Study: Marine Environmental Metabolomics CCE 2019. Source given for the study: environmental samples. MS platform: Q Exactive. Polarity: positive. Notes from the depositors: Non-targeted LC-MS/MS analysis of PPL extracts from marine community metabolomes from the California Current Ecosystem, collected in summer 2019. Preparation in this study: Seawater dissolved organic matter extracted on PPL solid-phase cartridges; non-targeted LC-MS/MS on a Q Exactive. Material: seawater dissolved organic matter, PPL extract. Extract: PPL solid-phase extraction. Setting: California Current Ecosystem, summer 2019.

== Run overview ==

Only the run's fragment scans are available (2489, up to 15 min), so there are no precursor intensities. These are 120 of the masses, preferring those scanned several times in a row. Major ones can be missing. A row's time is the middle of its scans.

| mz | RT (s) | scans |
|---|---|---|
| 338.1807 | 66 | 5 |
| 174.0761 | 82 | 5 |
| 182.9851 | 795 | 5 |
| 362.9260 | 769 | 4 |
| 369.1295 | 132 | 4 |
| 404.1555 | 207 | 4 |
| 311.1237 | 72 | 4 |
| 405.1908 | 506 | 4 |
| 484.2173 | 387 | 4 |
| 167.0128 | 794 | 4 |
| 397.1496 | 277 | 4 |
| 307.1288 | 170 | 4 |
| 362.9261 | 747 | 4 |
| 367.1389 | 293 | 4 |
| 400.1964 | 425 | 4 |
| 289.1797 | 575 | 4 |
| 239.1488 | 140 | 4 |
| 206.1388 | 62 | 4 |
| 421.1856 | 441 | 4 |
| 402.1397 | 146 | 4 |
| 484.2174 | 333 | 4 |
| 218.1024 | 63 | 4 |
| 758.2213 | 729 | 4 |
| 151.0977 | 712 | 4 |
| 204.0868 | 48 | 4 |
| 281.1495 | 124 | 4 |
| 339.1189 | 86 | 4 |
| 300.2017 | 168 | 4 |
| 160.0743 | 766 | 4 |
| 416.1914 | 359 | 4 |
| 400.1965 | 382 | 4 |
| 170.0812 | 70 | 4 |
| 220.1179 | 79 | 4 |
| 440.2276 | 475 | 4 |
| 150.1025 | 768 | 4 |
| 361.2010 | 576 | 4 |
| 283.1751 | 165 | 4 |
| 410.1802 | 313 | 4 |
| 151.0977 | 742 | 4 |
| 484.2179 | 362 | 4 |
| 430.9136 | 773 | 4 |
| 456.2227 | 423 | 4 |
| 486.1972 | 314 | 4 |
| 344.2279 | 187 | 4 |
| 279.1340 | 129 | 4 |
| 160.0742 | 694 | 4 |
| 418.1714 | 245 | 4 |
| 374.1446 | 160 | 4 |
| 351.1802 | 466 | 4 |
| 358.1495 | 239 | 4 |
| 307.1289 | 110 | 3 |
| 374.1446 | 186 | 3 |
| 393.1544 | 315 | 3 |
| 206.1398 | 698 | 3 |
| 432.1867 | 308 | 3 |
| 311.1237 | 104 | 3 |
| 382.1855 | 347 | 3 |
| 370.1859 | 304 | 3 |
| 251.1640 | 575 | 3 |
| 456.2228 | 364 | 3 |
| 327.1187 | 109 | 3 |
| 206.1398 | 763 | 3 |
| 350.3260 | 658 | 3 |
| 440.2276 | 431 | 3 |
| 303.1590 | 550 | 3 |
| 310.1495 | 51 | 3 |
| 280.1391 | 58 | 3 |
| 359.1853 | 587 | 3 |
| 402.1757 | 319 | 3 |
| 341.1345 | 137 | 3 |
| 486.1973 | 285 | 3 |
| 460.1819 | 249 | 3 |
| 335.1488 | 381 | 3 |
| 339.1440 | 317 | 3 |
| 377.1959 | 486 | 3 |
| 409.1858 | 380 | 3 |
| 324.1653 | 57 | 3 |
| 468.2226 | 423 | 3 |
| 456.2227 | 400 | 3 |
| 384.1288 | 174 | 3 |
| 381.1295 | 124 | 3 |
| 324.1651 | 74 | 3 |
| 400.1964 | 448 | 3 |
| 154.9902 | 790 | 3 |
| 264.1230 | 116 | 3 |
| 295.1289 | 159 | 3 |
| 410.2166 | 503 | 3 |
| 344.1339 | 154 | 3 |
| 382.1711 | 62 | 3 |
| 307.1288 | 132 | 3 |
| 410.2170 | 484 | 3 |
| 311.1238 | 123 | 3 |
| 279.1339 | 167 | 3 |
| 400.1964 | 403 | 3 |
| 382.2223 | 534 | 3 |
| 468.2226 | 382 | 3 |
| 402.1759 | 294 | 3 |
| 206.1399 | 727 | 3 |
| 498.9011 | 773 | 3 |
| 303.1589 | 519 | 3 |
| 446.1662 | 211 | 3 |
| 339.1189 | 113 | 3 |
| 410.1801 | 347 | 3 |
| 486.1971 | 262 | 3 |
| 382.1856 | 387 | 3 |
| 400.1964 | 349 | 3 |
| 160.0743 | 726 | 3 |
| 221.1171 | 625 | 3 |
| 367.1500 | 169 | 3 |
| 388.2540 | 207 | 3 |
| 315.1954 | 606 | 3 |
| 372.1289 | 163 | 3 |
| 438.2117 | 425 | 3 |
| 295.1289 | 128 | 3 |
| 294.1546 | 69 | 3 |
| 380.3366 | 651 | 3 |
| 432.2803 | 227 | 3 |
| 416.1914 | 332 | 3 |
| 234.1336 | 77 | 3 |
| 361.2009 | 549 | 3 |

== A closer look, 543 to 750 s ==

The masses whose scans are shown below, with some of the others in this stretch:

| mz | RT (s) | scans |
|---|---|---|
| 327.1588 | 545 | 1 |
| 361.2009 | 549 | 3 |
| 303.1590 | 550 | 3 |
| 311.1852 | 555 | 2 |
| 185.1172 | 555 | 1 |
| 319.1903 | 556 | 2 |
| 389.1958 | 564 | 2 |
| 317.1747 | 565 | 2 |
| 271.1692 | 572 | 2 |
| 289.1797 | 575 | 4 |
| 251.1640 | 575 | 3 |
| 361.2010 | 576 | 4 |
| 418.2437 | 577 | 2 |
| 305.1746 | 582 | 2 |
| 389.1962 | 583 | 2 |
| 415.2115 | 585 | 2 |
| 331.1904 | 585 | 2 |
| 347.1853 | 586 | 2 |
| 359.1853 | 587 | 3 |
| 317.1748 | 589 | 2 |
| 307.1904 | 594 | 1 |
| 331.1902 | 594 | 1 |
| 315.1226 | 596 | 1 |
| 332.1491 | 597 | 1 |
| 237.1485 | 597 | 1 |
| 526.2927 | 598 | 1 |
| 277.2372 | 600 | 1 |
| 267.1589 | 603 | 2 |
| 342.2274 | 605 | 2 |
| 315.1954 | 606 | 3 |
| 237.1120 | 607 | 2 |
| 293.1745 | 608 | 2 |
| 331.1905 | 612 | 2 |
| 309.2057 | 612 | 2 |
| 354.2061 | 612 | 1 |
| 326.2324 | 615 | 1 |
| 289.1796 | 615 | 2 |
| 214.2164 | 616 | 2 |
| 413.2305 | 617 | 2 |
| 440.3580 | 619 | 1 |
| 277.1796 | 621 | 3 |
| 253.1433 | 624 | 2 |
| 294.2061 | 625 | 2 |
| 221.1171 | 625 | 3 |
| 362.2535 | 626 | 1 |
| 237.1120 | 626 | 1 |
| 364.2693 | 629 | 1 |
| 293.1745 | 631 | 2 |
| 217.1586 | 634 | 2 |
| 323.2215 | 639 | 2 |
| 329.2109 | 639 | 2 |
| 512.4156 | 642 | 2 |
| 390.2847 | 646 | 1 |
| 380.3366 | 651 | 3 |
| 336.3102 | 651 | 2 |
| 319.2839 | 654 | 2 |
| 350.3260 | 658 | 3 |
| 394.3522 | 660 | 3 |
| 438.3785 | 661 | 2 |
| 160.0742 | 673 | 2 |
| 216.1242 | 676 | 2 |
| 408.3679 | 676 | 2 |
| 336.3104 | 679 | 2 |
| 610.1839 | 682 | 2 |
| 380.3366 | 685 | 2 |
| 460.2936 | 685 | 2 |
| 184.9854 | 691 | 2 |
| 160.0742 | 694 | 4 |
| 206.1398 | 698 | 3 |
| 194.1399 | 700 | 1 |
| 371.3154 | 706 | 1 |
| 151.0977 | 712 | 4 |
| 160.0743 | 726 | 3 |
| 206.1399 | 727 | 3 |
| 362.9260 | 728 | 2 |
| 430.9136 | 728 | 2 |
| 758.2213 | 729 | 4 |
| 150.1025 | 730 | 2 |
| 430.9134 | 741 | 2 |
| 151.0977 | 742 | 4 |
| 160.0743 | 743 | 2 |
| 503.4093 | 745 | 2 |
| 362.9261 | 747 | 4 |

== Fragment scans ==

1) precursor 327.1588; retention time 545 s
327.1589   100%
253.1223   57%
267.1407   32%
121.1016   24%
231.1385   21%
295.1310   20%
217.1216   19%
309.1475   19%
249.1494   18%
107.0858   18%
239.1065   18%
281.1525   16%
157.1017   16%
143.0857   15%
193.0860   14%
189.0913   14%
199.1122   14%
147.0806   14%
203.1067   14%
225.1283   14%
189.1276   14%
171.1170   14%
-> Composition C20H23O4+; not identified further.
Assigned peaks:
107.0858 = C8H11+
121.1016 = C9H13+
143.0857 = C11H11+
147.0806 = C10H11O+
171.1170 = C13H15+
189.0913 = C12H13O2+
189.1276 = C13H17O+
193.0860 = C11H13O3+
199.1122 = C14H15O+
203.1067 = C13H15O2+
225.1283 = C16H17O+
231.1385 = C15H19O2+ (loss of C5H4O2)
239.1065 = C16H15O2+ (loss of C4H8O2)
253.1223 = C17H17O2+ (loss of C3H6O2)
327.1589 = precursor

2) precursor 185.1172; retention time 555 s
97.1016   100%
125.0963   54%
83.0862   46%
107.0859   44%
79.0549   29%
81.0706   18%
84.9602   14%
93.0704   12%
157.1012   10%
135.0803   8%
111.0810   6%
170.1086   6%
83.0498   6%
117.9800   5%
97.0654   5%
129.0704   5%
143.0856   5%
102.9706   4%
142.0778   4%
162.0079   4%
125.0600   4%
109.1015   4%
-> Composition C10H17O3+; not identified further.
Assigned peaks:
79.0549 = C6H7+
81.0706 = C6H9+
83.0498 = C5H7O+
83.0862 = C6H11+
93.0704 = C7H9+ (loss of C3H8O3)
97.0654 = C6H9O+ (loss of C4H8O2)
97.1016 = C7H13+ (loss of C3H4O3)
107.0859 = C8H11+ (loss of C2H6O3)
109.1015 = C8H13+ (loss of C2H4O3)
111.0810 = C7H11O+ (loss of C3H6O2)
125.0600 = C7H9O2+ (loss of C3H8O)
125.0963 = C8H13O+ (loss of C2H4O2)
135.0803 = C9H11O+

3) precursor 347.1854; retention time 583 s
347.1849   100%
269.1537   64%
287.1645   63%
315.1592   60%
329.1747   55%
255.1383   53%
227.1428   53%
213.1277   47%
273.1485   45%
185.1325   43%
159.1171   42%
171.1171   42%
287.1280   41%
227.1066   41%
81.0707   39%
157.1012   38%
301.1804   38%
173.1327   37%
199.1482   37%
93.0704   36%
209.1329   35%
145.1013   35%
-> Composition C20H27O5+; not identified further.
Assigned peaks:
81.0707 = C6H9+
93.0704 = C7H9+
145.1013 = C11H13+
159.1171 = C12H15+
171.1171 = C13H15+
173.1327 = C13H17+
185.1325 = C14H17+
199.1482 = C15H19+
209.1329 = C16H17+
213.1277 = C15H17O+
227.1066 = C15H15O2+
227.1428 = C16H19O+
255.1383 = C17H19O2+ (loss of C3H8O3)
269.1537 = C18H21O2+ (loss of C2H6O3)
273.1485 = C17H21O3+ (loss of C3H6O2)
287.1280 = C17H19O4+ (loss of C3H8O)
287.1645 = C18H23O3+ (loss of C2H4O2)
301.1804 = C19H25O3+ (loss of CH2O2)
315.1592 = C19H23O4+ (loss of CH4O)
329.1747 = C20H25O4+ (loss of H2O)
347.1849 = precursor

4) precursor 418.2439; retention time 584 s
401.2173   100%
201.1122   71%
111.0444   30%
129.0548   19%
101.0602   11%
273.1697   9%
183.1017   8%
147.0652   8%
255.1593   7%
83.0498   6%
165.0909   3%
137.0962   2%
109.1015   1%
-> Composition C20H36NO8+; not identified further.
Assigned peaks:
83.0498 = C5H7O+
101.0602 = C5H9O2+
111.0444 = C6H7O2+
129.0548 = C6H9O3+
147.0652 = C6H11O4+
183.1017 = C10H15O3+
201.1122 = C10H17O4+
255.1593 = C14H23O4+
273.1697 = C14H25O5+
401.2173 = C20H33O8+ (loss of NH3)

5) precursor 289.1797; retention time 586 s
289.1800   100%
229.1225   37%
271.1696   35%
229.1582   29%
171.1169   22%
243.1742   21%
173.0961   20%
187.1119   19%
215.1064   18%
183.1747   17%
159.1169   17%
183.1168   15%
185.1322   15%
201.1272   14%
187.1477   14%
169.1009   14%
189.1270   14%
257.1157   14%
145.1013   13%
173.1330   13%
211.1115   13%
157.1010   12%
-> Composition C18H25O3+; not identified further.
Assigned peaks:
145.1013 = C11H13+
159.1169 = C12H15+
169.1009 = C13H13+
171.1169 = C13H15+
173.1330 = C13H17+
183.1168 = C14H15+
185.1322 = C14H17+
187.1119 = C13H15O+
187.1477 = C14H19+
189.1270 = C13H17O+
201.1272 = C14H17O+ (loss of C4H8O2)
211.1115 = C15H15O+
215.1064 = C14H15O2+ (loss of C4H10O)
229.1225 = C15H17O2+ (loss of C3H8O)
243.1742 = C17H23O+ (loss of CH2O2)
271.1696 = C18H23O2+ (loss of H2O)
289.1800 = precursor

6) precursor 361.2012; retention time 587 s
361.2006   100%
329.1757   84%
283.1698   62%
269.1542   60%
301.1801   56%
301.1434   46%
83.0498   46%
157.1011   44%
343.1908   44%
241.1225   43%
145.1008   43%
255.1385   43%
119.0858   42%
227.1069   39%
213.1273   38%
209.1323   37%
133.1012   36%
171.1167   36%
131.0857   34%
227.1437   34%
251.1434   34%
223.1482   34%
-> Composition C21H29O5+; not identified further.
Assigned peaks:
83.0498 = C5H7O+
119.0858 = C9H11+
131.0857 = C10H11+
133.1012 = C10H13+
145.1008 = C11H13+
171.1167 = C13H15+
209.1323 = C16H17+
213.1273 = C15H17O+
223.1482 = C17H19+
227.1069 = C15H15O2+
227.1437 = C16H19O+
241.1225 = C16H17O2+
251.1434 = C18H19O+
255.1385 = C17H19O2+
269.1542 = C18H21O2+ (loss of C3H8O3)
283.1698 = C19H23O2+ (loss of C2H6O3)
301.1434 = C18H21O4+ (loss of C3H8O)
301.1801 = C19H25O3+ (loss of C2H4O2)
329.1757 = C20H25O4+ (loss of CH4O)
343.1908 = C21H27O4+ (loss of H2O)
361.2006 = precursor

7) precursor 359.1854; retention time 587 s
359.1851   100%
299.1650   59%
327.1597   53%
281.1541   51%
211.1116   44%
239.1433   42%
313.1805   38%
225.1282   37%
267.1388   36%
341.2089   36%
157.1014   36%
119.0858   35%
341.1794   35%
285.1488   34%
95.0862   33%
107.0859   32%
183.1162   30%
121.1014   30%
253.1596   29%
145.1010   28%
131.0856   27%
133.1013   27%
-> Composition C21H27O5+; not identified further.
Assigned peaks:
95.0862 = C7H11+
107.0859 = C8H11+
119.0858 = C9H11+
121.1014 = C9H13+
131.0856 = C10H11+
133.1013 = C10H13+
145.1010 = C11H13+
211.1116 = C15H15O+
225.1282 = C16H17O+
239.1433 = C17H19O+
253.1596 = C18H21O+
267.1388 = C18H19O2+ (loss of C3H8O3)
281.1541 = C19H21O2+ (loss of C2H6O3)
285.1488 = C18H21O3+ (loss of C3H6O2)
299.1650 = C19H23O3+ (loss of C2H4O2)
313.1805 = C20H25O3+ (loss of CH2O2)
327.1597 = C20H23O4+ (loss of CH4O)
359.1851 = precursor

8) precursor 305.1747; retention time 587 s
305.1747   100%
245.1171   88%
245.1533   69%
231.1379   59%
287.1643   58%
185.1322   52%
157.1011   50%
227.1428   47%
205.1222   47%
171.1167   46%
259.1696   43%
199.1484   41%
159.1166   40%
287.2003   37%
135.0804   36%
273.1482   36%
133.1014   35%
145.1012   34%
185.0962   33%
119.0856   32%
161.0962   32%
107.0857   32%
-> Composition C18H25O4+; not identified further.
Assigned peaks:
107.0857 = C8H11+
119.0856 = C9H11+
133.1014 = C10H13+
135.0804 = C9H11O+
145.1012 = C11H13+
159.1166 = C12H15+
161.0962 = C11H13O+
171.1167 = C13H15+
185.0962 = C13H13O+
185.1322 = C14H17+
199.1484 = C15H19+
205.1222 = C13H17O2+
227.1428 = C16H19O+ (loss of C2H6O3)
231.1379 = C15H19O2+ (loss of C3H6O2)
245.1171 = C15H17O3+ (loss of C3H8O)
245.1533 = C16H21O2+ (loss of C2H4O2)
259.1696 = C17H23O2+ (loss of CH2O2)
287.1643 = C18H23O3+ (loss of H2O)
305.1747 = precursor

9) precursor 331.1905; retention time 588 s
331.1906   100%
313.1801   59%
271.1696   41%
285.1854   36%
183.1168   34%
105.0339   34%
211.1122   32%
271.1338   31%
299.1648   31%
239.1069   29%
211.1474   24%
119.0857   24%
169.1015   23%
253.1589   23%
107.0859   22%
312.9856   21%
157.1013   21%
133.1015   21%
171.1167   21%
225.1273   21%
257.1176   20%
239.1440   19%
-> Composition C20H27O4+; not identified further.
Assigned peaks:
105.0339 = C7H5O+
107.0859 = C8H11+
119.0857 = C9H11+
133.1015 = C10H13+
169.1015 = C13H13+
171.1167 = C13H15+
183.1168 = C14H15+
211.1122 = C15H15O+
225.1273 = C16H17O+
239.1440 = C17H19O+ (loss of C3H8O3)
253.1589 = C18H21O+ (loss of C2H6O3)
257.1176 = C16H17O3+ (loss of C4H10O)
271.1338 = C17H19O3+ (loss of C3H8O)
271.1696 = C18H23O2+ (loss of C2H4O2)
285.1854 = C19H25O2+ (loss of CH2O2)
299.1648 = C19H23O3+ (loss of CH4O)
313.1801 = C20H25O3+ (loss of H2O)
331.1906 = precursor

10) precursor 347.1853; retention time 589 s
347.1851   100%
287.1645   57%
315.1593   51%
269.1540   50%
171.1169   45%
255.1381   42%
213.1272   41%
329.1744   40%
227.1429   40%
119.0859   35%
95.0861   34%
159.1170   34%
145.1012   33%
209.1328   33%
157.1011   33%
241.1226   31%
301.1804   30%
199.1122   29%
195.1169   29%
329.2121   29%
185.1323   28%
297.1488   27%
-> Composition C20H27O5+; not identified further.
Assigned peaks:
95.0861 = C7H11+
119.0859 = C9H11+
145.1012 = C11H13+
159.1170 = C12H15+
171.1169 = C13H15+
185.1323 = C14H17+
195.1169 = C15H15+
199.1122 = C14H15O+
209.1328 = C16H17+
213.1272 = C15H17O+
227.1429 = C16H19O+
241.1226 = C16H17O2+
255.1381 = C17H19O2+ (loss of C3H8O3)
269.1540 = C18H21O2+ (loss of C2H6O3)
287.1645 = C18H23O3+ (loss of C2H4O2)
297.1488 = C19H21O3+
301.1804 = C19H25O3+ (loss of CH2O2)
315.1593 = C19H23O4+ (loss of CH4O)
347.1851 = precursor

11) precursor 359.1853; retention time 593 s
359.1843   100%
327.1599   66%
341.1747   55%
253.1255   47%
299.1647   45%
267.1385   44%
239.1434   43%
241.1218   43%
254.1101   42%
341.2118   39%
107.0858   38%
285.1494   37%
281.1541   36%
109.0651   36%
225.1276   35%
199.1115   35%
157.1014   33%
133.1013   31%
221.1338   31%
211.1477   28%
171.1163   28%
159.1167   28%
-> Composition C21H27O5+; not identified further.
Assigned peaks:
107.0858 = C8H11+
109.0651 = C7H9O+
133.1013 = C10H13+
159.1167 = C12H15+
171.1163 = C13H15+
199.1115 = C14H15O+
221.1338 = C17H17+
225.1276 = C16H17O+
239.1434 = C17H19O+
254.1101 = C20H14+•
267.1385 = C18H19O2+ (loss of C3H8O3)
281.1541 = C19H21O2+ (loss of C2H6O3)
285.1494 = C18H21O3+ (loss of C3H6O2)
299.1647 = C19H23O3+ (loss of C2H4O2)
327.1599 = C20H23O4+ (loss of CH4O)
341.1747 = C21H25O4+ (loss of H2O)
359.1843 = precursor

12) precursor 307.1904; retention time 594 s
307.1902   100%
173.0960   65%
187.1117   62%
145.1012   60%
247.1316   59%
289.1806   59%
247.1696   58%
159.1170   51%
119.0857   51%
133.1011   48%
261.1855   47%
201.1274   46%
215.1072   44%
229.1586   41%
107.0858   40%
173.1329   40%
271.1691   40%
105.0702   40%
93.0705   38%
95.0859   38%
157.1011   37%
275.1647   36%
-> Composition C18H27O4+; not identified further.
Assigned peaks:
93.0705 = C7H9+
95.0859 = C7H11+
105.0702 = C8H9+
107.0858 = C8H11+
119.0857 = C9H11+
133.1011 = C10H13+
145.1012 = C11H13+
159.1170 = C12H15+
173.1329 = C13H17+
187.1117 = C13H15O+
201.1274 = C14H17O+
229.1586 = C16H21O+ (loss of C2H6O3)
247.1696 = C16H23O2+ (loss of C2H4O2)
261.1855 = C17H25O2+ (loss of CH2O2)
271.1691 = C18H23O2+ (loss of 2 H2O)
275.1647 = C17H23O3+ (loss of CH4O)
289.1806 = C18H25O3+ (loss of H2O)
307.1902 = precursor

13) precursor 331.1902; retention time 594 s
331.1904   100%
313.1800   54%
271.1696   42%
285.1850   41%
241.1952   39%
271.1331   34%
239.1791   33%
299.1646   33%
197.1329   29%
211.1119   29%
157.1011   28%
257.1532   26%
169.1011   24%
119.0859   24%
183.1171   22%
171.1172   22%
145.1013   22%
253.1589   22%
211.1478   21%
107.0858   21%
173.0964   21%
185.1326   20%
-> Composition C20H27O4+; not identified further.
Assigned peaks:
107.0858 = C8H11+
119.0859 = C9H11+
145.1013 = C11H13+
169.1011 = C13H13+
171.1172 = C13H15+
183.1171 = C14H15+
185.1326 = C14H17+
197.1329 = C15H17+
211.1119 = C15H15O+
211.1478 = C16H19+
241.1952 = C18H25+ (loss of C2H2O4)
253.1589 = C18H21O+ (loss of C2H6O3)
271.1331 = C17H19O3+ (loss of C3H8O)
271.1696 = C18H23O2+ (loss of C2H4O2)
285.1850 = C19H25O2+ (loss of CH2O2)
299.1646 = C19H23O3+ (loss of CH4O)
313.1800 = C20H25O3+ (loss of H2O)
331.1904 = precursor

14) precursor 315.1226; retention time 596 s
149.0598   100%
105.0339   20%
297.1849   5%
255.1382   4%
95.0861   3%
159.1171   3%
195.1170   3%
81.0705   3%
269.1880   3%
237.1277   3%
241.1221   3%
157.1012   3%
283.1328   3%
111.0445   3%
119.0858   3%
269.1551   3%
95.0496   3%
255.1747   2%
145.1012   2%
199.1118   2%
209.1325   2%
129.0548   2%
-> Likely Diethylene glycol dibenzoate, O=C(OCCOCCOC(=O)c1ccccc1)c1ccccc1 or a close isomer (C18H18O5, [M+H]+).
Assigned peaks:
105.0339 = C7H5O+
149.0598 = C9H9O2+
Ranked candidates for C18H18O5 [M+H]+:
Diethylene glycol dibenzoate, O=C(OCCOCCOC(=O)c1ccccc1)c1ccccc1 (0.30)
none of these (0.70)

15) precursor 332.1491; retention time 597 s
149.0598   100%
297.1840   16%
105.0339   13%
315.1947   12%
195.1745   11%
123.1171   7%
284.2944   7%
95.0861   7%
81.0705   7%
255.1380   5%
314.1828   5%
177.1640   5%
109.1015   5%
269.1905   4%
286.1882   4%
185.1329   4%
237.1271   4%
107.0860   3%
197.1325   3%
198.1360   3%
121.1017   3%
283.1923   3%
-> Comes out with scan 14, and the two masses fit one molecule, C18H18O5, as [M+H]+ there and [M+NH4]+ here. So this ion is probably C18H22NO5+.
Assigned peaks:
81.0705 = C6H9+
95.0861 = C7H11+
105.0339 = C7H5O+
109.1015 = C8H13+
123.1171 = C9H15+
149.0598 = C9H9O2+
255.1380 = C17H19O2+ (loss of CH3NO3)

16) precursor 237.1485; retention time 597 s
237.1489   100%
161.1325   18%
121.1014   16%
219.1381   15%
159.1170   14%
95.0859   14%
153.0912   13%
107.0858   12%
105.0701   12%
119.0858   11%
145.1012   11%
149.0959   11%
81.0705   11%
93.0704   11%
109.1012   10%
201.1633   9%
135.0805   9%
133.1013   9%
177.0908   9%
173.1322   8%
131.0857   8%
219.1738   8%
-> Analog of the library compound (CC1=C(CCC(C)CC(=O)O)C2(C)CCCC(C)(C)C2C(=O)C1); mass difference -84.0939, -C6H12. So [M+H]+ of C14H20O3. Treat the relationship as a lead only.
Assigned peaks:
81.0705 = C6H9+
93.0704 = C7H9+
95.0859 = C7H11+
105.0701 = C8H9+
107.0858 = C8H11+
109.1012 = C8H13+
119.0858 = C9H11+
121.1014 = C9H13+
131.0857 = C10H11+
133.1013 = C10H13+
135.0805 = C9H11O+
145.1012 = C11H13+ (loss of C3H8O3)
149.0959 = C10H13O+ (loss of C4H8O2)
159.1170 = C12H15+ (loss of C2H6O3)
161.1325 = C12H17+ (loss of C2H4O3)
173.1322 = C13H17+ (loss of CH2O2 + H2O)
219.1381 = C14H19O2+ (loss of H2O)
237.1489 = precursor

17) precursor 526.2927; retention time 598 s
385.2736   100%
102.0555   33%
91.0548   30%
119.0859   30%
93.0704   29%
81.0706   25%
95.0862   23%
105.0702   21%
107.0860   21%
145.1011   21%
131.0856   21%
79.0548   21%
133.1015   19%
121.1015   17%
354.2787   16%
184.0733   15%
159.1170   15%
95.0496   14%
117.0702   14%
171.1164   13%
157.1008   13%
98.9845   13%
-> Composition C27H45NO7P+; not identified further.
Assigned peaks:
79.0548 = C6H7+
81.0706 = C6H9+
91.0548 = C7H7+
93.0704 = C7H9+
95.0496 = C6H7O+
95.0862 = C7H11+
98.9845 = H4O4P+
102.0555 = C4H8NO2+
105.0702 = C8H9+
107.0860 = C8H11+
117.0702 = C9H9+
119.0859 = C9H11+
121.1015 = C9H13+
131.0856 = C10H11+
133.1015 = C10H13+
145.1011 = C11H13+
159.1170 = C12H15+
171.1164 = C13H15+
184.0733 = C5H15NO4P+
385.2736 = C25H37O3+

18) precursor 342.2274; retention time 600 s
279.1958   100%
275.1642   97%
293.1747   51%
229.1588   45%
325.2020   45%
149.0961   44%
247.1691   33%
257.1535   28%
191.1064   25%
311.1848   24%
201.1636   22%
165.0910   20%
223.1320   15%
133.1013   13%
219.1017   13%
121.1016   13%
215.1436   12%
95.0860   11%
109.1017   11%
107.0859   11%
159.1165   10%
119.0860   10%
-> Composition C18H32NO5+; not identified further.
Assigned peaks:
95.0860 = C7H11+
107.0859 = C8H11+
109.1017 = C8H13+
119.0860 = C9H11+
121.1016 = C9H13+
133.1013 = C10H13+
149.0961 = C10H13O+
159.1165 = C12H15+
165.0910 = C10H13O2+
201.1636 = C15H21+
215.1436 = C15H19O+
229.1588 = C16H21O+
247.1691 = C16H23O2+
257.1535 = C17H21O2+
275.1642 = C17H23O3+
279.1958 = C17H27O3+ (loss of CH5NO2)
293.1747 = C17H25O4+
325.2020 = C18H29O5+ (loss of NH3)

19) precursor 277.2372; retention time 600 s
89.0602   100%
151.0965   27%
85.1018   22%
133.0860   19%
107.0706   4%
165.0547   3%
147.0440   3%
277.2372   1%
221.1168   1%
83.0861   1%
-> Composition C15H33O4+; not identified further.
Assigned peaks:
85.1018 = C6H13+
151.0965 = C6H15O4+
277.2372 = precursor

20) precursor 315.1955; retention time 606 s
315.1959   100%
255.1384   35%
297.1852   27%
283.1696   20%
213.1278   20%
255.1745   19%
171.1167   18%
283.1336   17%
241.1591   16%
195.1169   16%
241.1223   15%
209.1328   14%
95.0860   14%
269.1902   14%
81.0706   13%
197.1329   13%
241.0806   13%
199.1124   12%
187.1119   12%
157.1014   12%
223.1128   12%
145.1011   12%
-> Composition C20H27O3+; not identified further.
Assigned peaks:
81.0706 = C6H9+
95.0860 = C7H11+
145.1011 = C11H13+
171.1167 = C13H15+
187.1119 = C13H15O+
195.1169 = C15H15+
197.1329 = C15H17+
199.1124 = C14H15O+
209.1328 = C16H17+
213.1278 = C15H17O+
241.1223 = C16H17O2+ (loss of C4H10O)
241.1591 = C17H21O+ (loss of C3H6O2)
255.1384 = C17H19O2+ (loss of C3H8O)
255.1745 = C18H23O+ (loss of C2H4O2)
269.1902 = C19H25O+ (loss of CH2O2)
283.1696 = C19H23O2+ (loss of CH4O)
297.1852 = C20H25O2+ (loss of H2O)
315.1959 = precursor

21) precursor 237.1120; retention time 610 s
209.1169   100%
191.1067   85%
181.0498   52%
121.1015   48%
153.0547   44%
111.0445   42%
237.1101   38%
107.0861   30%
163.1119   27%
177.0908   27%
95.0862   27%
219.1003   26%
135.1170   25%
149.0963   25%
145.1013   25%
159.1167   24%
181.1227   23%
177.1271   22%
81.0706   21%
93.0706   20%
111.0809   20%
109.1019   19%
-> Composition C13H17O4+; not identified further.
Assigned peaks:
81.0706 = C6H9+
93.0706 = C7H9+
95.0862 = C7H11+
107.0861 = C8H11+
109.1019 = C8H13+
111.0445 = C6H7O2+
111.0809 = C7H11O+
121.1015 = C9H13+
135.1170 = C10H15+
145.1013 = C11H13+ (loss of C2H4O4)
149.0963 = C10H13O+ (loss of C3H4O3)
153.0547 = C8H9O3+ (loss of C5H8O)
159.1167 = C12H15+ (loss of CH2O4)
163.1119 = C11H15O+ (loss of C2H2O3)
177.0908 = C11H13O2+ (loss of C2H4O2)
181.0498 = C9H9O4+ (loss of C4H8)
181.1227 = C11H17O2+ (loss of C2O2)
191.1067 = C12H15O2+ (loss of CH2O2)
209.1169 = C12H17O3+ (loss of CO)
237.1101 = precursor

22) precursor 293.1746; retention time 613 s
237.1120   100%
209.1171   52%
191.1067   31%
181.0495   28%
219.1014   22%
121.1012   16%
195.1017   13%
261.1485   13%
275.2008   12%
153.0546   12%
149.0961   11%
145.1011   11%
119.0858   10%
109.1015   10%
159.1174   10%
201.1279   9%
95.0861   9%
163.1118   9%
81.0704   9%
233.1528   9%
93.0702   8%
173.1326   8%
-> Composition C17H25O4+; not identified further.
Assigned peaks:
81.0704 = C6H9+
93.0702 = C7H9+
95.0861 = C7H11+
109.1015 = C8H13+
119.0858 = C9H11+
121.1012 = C9H13+
145.1011 = C11H13+
149.0961 = C10H13O+
153.0546 = C8H9O3+
159.1174 = C12H15+
163.1118 = C11H15O+
173.1326 = C13H17+
181.0495 = C9H9O4+
191.1067 = C12H15O2+
195.1017 = C11H15O3+ (loss of C6H10O)
201.1279 = C14H17O+ (loss of C3H8O3)
209.1171 = C12H17O3+ (loss of C5H8O)
219.1014 = C13H15O3+ (loss of C4H10O)
237.1120 = C13H17O4+ (loss of C4H8)
261.1485 = C16H21O3+ (loss of CH4O)

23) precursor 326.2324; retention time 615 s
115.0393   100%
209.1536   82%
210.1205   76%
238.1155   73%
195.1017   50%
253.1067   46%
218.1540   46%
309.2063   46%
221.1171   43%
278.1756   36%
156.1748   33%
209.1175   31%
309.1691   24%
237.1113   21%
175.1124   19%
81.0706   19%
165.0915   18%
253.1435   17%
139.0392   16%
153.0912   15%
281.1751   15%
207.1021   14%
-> Composition C18H32NO4+; not identified further.
Assigned peaks:
81.0706 = C6H9+
115.0393 = C5H7O3+
139.0392 = C7H7O3+
153.0912 = C9H13O2+
156.1748 = C10H22N+
165.0915 = C10H13O2+
175.1124 = C12H15O+
195.1017 = C11H15O3+
209.1175 = C12H17O3+
209.1536 = C13H21O2+
253.1435 = C14H21O4+ (loss of C4H11N)
278.1756 = C16H24NO3+
281.1751 = C16H25O4+ (loss of C2H7N)
309.2063 = C18H29O4+ (loss of NH3)

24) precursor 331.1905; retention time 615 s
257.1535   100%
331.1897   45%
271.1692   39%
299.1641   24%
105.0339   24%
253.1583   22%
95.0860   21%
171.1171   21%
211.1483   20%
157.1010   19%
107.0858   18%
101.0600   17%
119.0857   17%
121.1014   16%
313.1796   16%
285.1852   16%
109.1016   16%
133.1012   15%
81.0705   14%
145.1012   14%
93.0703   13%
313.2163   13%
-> Composition C20H27O4+; not identified further.
Assigned peaks:
81.0705 = C6H9+
93.0703 = C7H9+
95.0860 = C7H11+
101.0600 = C5H9O2+
105.0339 = C7H5O+
107.0858 = C8H11+
109.1016 = C8H13+
119.0857 = C9H11+
121.1014 = C9H13+
133.1012 = C10H13+
145.1012 = C11H13+
171.1171 = C13H15+
211.1483 = C16H19+
257.1535 = C17H21O2+ (loss of C3H6O2)
271.1692 = C18H23O2+ (loss of C2H4O2)
285.1852 = C19H25O2+ (loss of CH2O2)
299.1641 = C19H23O3+ (loss of CH4O)
331.1897 = precursor

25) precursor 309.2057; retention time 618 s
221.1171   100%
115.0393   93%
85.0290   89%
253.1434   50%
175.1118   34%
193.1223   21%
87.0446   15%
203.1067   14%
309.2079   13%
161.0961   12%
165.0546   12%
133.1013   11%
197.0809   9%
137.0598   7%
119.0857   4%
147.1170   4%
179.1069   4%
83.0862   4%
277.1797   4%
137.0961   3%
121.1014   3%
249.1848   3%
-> Composition C18H29O4+; not identified further.
Assigned peaks:
85.0290 = C4H5O2+
87.0446 = C4H7O2+
115.0393 = C5H7O3+
119.0857 = C9H11+
133.1013 = C10H13+
137.0598 = C8H9O2+
147.1170 = C11H15+
161.0961 = C11H13O+
165.0546 = C9H9O3+
175.1118 = C12H15O+
179.1069 = C11H15O2+
193.1223 = C12H17O2+
197.0809 = C10H13O4+
221.1171 = C13H17O3+ (loss of C5H12O)
253.1434 = C14H21O4+ (loss of C4H8)
309.2079 = precursor

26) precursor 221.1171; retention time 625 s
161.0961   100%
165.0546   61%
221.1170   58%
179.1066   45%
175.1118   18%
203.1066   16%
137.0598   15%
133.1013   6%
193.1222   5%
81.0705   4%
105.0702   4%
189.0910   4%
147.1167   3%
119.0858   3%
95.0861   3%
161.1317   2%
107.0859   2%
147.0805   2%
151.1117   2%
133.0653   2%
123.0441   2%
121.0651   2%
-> Composition C13H17O3+; not identified further.
Assigned peaks:
81.0705 = C6H9+
133.1013 = C10H13+ (loss of C3H4O3)
137.0598 = C8H9O2+ (loss of C5H8O)
161.0961 = C11H13O+ (loss of C2H4O2)
165.0546 = C9H9O3+ (loss of C4H8)
175.1118 = C12H15O+ (loss of CH2O2)
179.1066 = C11H15O2+ (loss of C2H2O)
193.1222 = C12H17O2+ (loss of CO)
203.1066 = C13H15O2+ (loss of H2O)
221.1170 = precursor

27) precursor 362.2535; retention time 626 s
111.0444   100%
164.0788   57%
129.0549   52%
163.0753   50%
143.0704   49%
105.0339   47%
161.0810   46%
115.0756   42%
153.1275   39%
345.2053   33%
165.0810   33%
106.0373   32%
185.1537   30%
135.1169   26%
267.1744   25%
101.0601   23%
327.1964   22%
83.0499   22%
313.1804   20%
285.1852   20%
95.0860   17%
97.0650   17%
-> Likely formula C18H32O6 ([M+NH4]+, ion C18H36NO6+).
Assigned peaks:
83.0499 = C5H7O+
95.0860 = C7H11+
97.0650 = C6H9O+
101.0601 = C5H9O2+
105.0339 = C7H5O+
111.0444 = C6H7O2+
115.0756 = C6H11O2+
129.0549 = C6H9O3+
135.1169 = C10H15+
143.0704 = C7H11O3+
153.1275 = C10H17O+
161.0810 = C7H13O4+
163.0753 = C10H11O2+
185.1537 = C11H21O2+

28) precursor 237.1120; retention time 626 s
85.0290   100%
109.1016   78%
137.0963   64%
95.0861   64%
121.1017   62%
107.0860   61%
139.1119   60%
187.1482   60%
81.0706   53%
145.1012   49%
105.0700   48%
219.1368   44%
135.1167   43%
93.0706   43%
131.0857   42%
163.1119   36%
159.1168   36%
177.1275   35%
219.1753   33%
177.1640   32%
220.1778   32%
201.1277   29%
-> Composition C13H17O4+; not identified further.
Assigned peaks:
81.0706 = C6H9+
85.0290 = C4H5O2+
93.0706 = C7H9+
95.0861 = C7H11+
105.0700 = C8H9+
107.0860 = C8H11+
109.1016 = C8H13+
121.1017 = C9H13+
131.0857 = C10H11+
135.1167 = C10H15+
137.0963 = C9H13O+
139.1119 = C9H15O+ (loss of C4H2O3)
145.1012 = C11H13+ (loss of C2H4O4)
159.1168 = C12H15+ (loss of CH2O4)
163.1119 = C11H15O+ (loss of C2H2O3)

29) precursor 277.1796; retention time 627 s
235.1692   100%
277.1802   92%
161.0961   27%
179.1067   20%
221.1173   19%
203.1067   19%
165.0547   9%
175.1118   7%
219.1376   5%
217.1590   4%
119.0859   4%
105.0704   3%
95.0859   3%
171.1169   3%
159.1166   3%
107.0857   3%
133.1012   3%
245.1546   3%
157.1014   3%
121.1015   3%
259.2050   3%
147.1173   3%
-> Composition C17H25O3+; not identified further.
Assigned peaks:
161.0961 = C11H13O+
165.0547 = C9H9O3+
175.1118 = C12H15O+
179.1067 = C11H15O2+ (loss of C6H10O)
203.1067 = C13H15O2+ (loss of C4H10O)
219.1376 = C14H19O2+ (loss of C3H6O)
221.1173 = C13H17O3+ (loss of C4H8)
235.1692 = C15H23O2+ (loss of C2H2O)
277.1802 = precursor

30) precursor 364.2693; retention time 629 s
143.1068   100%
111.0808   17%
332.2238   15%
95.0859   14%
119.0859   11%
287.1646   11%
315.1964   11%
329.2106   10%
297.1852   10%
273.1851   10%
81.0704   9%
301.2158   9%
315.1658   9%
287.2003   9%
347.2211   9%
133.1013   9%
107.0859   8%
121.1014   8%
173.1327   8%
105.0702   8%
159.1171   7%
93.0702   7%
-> Likely formula C18H34O6 ([M+NH4]+, ion C18H38NO6+).
Assigned peaks:
81.0704 = C6H9+
93.0702 = C7H9+
95.0859 = C7H11+
105.0702 = C8H9+
107.0859 = C8H11+
111.0808 = C7H11O+
119.0859 = C9H11+
121.1014 = C9H13+
133.1013 = C10H13+
143.1068 = C8H15O2+
159.1171 = C12H15+
173.1327 = C13H17+

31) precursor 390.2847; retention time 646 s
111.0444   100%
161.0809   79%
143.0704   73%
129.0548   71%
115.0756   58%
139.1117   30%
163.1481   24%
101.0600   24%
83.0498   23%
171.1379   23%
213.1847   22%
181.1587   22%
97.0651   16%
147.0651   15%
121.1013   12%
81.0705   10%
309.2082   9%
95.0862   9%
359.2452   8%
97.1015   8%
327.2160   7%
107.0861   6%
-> Likely formula C20H36O6 ([M+NH4]+, ion C20H40NO6+).
Assigned peaks:
81.0705 = C6H9+
83.0498 = C5H7O+
95.0862 = C7H11+
97.0651 = C6H9O+
97.1015 = C7H13+
101.0600 = C5H9O2+
107.0861 = C8H11+
111.0444 = C6H7O2+
115.0756 = C6H11O2+
121.1013 = C9H13+
129.0548 = C6H9O3+
139.1117 = C9H15O+
143.0704 = C7H11O3+
147.0651 = C6H11O4+
161.0809 = C7H13O4+
163.1481 = C12H19+
171.1379 = C10H19O2+
181.1587 = C12H21O+
213.1847 = C13H25O2+

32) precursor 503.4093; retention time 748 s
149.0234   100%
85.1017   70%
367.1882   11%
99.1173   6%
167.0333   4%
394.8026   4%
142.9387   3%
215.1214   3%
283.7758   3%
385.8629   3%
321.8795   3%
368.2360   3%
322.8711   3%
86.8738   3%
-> Composition C32H55O4+; not identified further.
Assigned peaks:
85.1017 = C6H13+
99.1173 = C7H15+
149.0234 = C8H5O3+

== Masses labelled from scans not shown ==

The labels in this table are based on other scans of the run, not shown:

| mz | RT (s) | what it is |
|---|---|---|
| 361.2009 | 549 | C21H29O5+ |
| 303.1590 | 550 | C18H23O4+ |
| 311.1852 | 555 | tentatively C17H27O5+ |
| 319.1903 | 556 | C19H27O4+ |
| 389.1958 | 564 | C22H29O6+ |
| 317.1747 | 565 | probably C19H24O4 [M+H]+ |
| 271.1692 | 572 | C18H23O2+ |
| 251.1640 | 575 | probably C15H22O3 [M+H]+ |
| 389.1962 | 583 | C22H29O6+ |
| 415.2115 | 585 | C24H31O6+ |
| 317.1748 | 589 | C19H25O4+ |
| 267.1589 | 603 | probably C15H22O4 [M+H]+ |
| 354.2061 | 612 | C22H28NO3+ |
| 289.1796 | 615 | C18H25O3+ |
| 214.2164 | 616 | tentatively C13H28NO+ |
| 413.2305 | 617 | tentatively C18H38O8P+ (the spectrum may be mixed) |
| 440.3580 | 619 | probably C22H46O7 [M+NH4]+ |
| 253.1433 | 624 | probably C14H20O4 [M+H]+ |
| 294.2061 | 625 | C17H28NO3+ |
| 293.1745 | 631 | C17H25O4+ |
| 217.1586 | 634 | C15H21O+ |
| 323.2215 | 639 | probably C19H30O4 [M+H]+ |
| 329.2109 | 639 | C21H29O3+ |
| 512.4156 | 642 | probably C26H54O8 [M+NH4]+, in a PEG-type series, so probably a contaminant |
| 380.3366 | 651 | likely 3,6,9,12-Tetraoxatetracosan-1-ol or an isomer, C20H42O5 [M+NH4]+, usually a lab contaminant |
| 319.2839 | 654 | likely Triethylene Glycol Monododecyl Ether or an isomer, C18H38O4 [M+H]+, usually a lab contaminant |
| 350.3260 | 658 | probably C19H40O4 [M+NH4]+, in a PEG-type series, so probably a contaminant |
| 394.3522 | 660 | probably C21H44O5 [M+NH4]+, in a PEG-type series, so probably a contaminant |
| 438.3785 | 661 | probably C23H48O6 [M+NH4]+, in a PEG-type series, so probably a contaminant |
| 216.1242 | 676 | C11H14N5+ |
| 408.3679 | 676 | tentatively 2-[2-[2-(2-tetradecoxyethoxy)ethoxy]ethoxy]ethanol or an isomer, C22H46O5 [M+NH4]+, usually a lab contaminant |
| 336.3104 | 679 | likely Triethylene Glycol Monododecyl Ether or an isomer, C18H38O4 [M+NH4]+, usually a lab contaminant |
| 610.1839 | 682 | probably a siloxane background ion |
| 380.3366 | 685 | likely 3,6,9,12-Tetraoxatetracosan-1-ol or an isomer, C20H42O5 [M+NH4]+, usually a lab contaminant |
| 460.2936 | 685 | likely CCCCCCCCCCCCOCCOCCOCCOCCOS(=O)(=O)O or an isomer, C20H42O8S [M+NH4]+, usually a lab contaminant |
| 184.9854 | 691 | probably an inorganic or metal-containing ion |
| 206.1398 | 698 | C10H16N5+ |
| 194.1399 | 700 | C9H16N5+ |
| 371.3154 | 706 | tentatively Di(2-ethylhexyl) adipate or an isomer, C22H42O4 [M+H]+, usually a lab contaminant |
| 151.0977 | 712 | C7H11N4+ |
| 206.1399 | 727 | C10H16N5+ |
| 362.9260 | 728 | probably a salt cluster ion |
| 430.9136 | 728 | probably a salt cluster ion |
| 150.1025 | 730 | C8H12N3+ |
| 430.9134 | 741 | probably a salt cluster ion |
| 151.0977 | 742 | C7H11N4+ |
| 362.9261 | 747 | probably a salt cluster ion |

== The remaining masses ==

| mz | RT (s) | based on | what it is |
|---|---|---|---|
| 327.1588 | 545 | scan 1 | C20H23O4+ |
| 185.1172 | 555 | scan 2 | C10H17O3+ |
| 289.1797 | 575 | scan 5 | C18H25O3+ |
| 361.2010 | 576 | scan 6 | C21H29O5+ |
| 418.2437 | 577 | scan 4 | C20H36NO8+ |
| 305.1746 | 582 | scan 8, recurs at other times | C18H25O4+ (perhaps background, or a peak's tail) |
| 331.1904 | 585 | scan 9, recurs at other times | C20H27O4+ (perhaps background, or a peak's tail) |
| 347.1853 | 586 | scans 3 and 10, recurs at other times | C20H27O5+ (perhaps background, or a peak's tail) |
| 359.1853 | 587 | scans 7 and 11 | C21H27O5+ |
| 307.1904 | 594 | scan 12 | C18H27O4+ |
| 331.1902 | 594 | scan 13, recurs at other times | C20H27O4+ (perhaps background, or a peak's tail) |
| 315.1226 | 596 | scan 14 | likely Diethylene glycol dibenzoate or an isomer, C18H18O5 [M+H]+, usually a lab contaminant |
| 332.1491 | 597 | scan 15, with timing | probably [M+NH4]+ of the molecule that gives 315.1226 (likely Diethylene glycol dibenzoate or an isomer), usually a lab contaminant |
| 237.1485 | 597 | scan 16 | probably C14H20O3 [M+H]+ |
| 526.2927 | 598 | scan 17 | C27H45NO7P+ |
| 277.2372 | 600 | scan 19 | C15H33O4+ |
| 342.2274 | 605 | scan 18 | C18H32NO5+ |
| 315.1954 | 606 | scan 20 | C20H27O3+ |
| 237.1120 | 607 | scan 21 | C13H17O4+ |
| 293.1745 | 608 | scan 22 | C17H25O4+ |
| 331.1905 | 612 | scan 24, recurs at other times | C20H27O4+ (perhaps background, or a peak's tail) |
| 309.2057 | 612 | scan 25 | C18H29O4+ |
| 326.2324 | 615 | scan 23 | C18H32NO4+ |
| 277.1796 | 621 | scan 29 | C17H25O3+ |
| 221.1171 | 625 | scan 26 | C13H17O3+ |
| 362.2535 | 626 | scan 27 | probably C18H32O6 [M+NH4]+ |
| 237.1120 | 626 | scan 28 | C13H17O4+ |
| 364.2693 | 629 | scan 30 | probably C18H34O6 [M+NH4]+ |
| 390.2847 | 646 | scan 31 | probably C20H36O6 [M+NH4]+ |
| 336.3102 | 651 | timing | probably [M+NH4]+ of the molecule that gives 319.2839 (likely Triethylene Glycol Monododecyl Ether or an isomer), usually a lab contaminant |
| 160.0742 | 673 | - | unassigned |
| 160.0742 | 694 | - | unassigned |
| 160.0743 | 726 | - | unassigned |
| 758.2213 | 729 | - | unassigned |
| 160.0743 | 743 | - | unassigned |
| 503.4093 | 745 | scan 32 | C32H55O4+ |

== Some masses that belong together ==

- At 596 s, 2 masses probably come from one molecule, likely Diethylene glycol dibenzoate or an isomer (C18H18O5), usually a lab contaminant: 315.1226 [M+H]+ and 332.1491 [M+NH4]+.
- At 654 s, 2 masses probably come from one molecule, likely Triethylene Glycol Monododecyl Ether or an isomer (C18H38O4), usually a lab contaminant: 319.2839 [M+H]+ and 336.3102 [M+NH4]+.